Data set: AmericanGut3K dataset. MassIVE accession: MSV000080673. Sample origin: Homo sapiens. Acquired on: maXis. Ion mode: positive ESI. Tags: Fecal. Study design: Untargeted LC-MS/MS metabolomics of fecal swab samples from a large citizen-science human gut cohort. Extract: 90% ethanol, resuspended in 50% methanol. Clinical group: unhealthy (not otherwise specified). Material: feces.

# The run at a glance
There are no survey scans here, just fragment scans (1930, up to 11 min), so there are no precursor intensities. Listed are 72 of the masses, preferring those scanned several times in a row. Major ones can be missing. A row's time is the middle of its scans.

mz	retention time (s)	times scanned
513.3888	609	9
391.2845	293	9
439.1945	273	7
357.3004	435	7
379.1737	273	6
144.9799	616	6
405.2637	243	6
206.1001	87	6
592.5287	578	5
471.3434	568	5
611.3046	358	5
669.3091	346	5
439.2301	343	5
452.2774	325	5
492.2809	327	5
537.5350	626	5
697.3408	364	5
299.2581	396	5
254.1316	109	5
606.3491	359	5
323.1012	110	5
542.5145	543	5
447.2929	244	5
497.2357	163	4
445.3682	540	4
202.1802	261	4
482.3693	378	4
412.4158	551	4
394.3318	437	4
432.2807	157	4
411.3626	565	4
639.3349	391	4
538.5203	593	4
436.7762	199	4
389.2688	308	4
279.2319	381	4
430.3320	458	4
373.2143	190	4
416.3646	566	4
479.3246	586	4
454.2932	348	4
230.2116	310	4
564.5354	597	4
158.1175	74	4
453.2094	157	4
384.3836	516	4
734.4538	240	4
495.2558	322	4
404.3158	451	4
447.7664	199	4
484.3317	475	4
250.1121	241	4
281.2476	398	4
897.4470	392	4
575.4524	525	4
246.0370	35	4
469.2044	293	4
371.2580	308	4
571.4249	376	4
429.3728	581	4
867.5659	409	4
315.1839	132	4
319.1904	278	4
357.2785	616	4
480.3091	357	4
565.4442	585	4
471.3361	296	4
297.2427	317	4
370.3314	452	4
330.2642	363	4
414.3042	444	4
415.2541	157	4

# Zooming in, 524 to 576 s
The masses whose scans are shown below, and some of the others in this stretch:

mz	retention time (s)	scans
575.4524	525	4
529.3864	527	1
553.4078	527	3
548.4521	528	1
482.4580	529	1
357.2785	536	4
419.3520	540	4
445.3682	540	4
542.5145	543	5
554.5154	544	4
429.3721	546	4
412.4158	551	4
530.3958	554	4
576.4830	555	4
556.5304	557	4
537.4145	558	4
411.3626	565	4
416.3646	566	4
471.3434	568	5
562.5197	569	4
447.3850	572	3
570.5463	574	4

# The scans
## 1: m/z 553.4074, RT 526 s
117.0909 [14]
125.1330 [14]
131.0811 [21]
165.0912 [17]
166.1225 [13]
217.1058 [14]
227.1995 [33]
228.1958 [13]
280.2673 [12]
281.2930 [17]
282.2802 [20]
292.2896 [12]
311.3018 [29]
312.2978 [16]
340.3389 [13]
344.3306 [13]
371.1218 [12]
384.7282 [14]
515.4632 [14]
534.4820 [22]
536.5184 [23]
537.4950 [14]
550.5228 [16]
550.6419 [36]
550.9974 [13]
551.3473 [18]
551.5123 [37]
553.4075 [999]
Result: Composition C30H58NaO7+; not identified further. This ion alone may not settle the call.

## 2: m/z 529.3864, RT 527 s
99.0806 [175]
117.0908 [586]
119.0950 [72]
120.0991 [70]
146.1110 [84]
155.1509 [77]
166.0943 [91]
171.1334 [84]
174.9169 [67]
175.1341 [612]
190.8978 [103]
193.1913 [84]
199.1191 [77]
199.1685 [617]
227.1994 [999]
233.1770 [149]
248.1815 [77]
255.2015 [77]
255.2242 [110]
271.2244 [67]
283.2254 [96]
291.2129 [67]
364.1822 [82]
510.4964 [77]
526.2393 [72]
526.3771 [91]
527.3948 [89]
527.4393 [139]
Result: Best ion formula, uncertain: C33H53O5+. This scan alone may not settle the call. Estimated probability 0.72.
Fragment ions:
- 99.0806 = C6H11O+
- 117.0908 = C6H13O2+
- 199.1685 = C12H23O2+
- 227.1994 = C14H27O2+
- 283.2254 = C17H31O3+

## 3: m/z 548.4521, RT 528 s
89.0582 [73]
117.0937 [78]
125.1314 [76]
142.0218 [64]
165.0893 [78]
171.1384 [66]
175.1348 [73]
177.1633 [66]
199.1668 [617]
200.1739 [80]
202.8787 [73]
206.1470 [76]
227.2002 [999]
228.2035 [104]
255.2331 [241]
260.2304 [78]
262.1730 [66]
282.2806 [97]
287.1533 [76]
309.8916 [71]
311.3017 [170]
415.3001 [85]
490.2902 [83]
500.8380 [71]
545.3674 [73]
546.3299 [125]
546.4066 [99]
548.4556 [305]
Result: Best ion formula, uncertain: C30H62NO7+.

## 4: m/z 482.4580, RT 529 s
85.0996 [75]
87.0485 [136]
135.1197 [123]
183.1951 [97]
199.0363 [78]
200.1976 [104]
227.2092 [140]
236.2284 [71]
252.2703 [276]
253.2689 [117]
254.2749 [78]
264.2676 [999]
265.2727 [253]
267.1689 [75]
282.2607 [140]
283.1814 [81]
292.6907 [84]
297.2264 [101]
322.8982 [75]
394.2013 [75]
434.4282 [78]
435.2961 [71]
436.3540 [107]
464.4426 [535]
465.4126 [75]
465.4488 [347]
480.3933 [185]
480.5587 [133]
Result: Best ion formula, uncertain: C30H60NO3+. This ion alone may not settle the call.

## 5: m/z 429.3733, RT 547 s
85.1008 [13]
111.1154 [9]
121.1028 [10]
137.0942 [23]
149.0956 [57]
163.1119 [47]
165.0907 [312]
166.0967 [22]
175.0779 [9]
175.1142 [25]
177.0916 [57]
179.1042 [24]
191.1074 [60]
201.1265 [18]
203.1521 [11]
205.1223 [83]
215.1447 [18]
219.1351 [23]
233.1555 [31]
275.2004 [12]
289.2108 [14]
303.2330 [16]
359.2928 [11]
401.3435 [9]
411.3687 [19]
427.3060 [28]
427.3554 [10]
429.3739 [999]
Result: Composition C29H49O2+; not identified further. Estimated probability 0.98. Class: Prenol lipids.
Possible structures for C29H48O2 [M+H]+ (probability):
- Cc1c(C)c2c(c(C)c1O)CCC(C)(C=CCC(C)CCCC(C)CCCC(C)C)O2 0.26
- something else 0.74
Fragment ions:
- 85.1008 = C6H13+
- 149.0956 = C10H13O+
- 163.1119 = C11H15O+
- 165.0907 = C10H13O2+
- 177.0916 = C11H13O2+
- 201.1265 = C14H17O+
- 205.1223 = C13H17O2+
- 429.3739 = C29H49O2+ precursor

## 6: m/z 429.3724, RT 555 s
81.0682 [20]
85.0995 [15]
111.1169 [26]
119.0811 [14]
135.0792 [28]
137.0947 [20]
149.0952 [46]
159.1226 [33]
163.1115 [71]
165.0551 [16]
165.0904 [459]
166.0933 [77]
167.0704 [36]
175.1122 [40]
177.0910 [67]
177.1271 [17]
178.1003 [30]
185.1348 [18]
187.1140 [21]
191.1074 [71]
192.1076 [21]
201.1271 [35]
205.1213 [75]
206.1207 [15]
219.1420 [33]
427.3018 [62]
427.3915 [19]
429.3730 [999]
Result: Composition C29H49O2+; not identified further. Estimated probability 0.99.
Fragment ions:
- 111.1169 = C8H15+
- 135.0792 = C9H11O+
- 149.0952 = C10H13O+
- 163.1115 = C11H15O+
- 165.0904 = C10H13O2+
- 175.1122 = C12H15O+
- 177.0910 = C11H13O2+
- 201.1271 = C14H17O+
- 205.1213 = C13H17O2+
- 429.3730 = C29H49O2+ precursor

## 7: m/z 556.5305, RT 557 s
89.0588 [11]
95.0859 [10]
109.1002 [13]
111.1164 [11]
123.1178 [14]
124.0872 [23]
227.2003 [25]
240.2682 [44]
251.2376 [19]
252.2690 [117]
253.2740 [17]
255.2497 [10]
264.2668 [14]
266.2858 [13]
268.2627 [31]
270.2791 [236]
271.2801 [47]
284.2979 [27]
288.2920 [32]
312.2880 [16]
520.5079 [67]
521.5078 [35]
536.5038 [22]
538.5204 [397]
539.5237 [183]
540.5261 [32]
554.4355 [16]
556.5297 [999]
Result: Likely formula C34H69NO4 ([M+H]+, ion C34H70NO4+). Estimated probability 0.98.
Fragment ions:
- 227.2003 = C14H27O2+
- 240.2682 = C16H34N+
- 252.2690 = C17H34N+
- 268.2627 = C17H34NO+
- 270.2791 = C17H36NO+
- 520.5079 = C34H66NO2+
- 538.5204 = C34H68NO3+
- 556.5297 = C34H70NO4+ precursor

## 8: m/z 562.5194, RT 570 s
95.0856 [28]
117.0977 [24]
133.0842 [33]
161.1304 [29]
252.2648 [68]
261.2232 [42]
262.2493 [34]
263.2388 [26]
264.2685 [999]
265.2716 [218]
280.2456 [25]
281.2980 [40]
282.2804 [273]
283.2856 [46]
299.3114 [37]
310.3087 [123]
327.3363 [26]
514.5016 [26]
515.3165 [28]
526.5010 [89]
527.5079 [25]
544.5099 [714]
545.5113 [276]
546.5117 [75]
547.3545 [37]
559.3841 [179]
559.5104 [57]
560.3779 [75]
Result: Fragments are those of a ceramide. Mass fits Cer 18:1;O2/18:2, C36H67NO3, as [M+H]+.
Fragment ions:
- 264.2685 = C18H34N+
- 310.3087 = C20H40NO+
- 544.5099 = C36H66NO2+

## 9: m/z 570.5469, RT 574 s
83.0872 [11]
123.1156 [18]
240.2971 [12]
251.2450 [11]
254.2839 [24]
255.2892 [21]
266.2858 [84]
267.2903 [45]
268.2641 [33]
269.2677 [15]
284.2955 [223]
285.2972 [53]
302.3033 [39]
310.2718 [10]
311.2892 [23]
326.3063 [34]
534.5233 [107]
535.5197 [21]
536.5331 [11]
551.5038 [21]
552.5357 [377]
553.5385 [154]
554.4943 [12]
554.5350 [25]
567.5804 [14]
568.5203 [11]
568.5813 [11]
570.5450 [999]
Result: Likely formula C35H71NO4 ([M+H]+, ion C35H72NO4+). Estimated probability 0.95. Class: Sphingolipids.
Fragment ions:
- 123.1156 = C9H15+
- 254.2839 = C17H36N+
- 268.2641 = C17H34NO+
- 284.2955 = C18H38NO+
- 534.5233 = C35H68NO2+
- 552.5357 = C35H70NO3+
- 570.5450 = C35H72NO4+ precursor

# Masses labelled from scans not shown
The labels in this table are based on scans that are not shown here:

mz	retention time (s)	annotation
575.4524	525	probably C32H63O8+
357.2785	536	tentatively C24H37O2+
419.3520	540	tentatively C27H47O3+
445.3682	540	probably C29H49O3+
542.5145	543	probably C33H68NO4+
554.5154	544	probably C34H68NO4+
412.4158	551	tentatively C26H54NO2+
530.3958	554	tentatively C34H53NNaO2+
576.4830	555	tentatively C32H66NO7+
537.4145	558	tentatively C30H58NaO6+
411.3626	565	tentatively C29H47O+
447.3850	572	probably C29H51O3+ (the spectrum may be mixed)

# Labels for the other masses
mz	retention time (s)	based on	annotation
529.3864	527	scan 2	tentatively C33H53O5+
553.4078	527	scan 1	probably C30H58NaO7+
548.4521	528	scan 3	tentatively C30H62NO7+
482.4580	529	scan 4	tentatively C30H60NO3+
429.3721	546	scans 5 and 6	C29H49O2+
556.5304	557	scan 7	probably C34H69NO4 [M+H]+
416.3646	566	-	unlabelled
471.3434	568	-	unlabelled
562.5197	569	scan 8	Cer 18:1;O2/18:2, C36H67NO3 [M+H]+
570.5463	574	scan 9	probably C35H71NO4 [M+H]+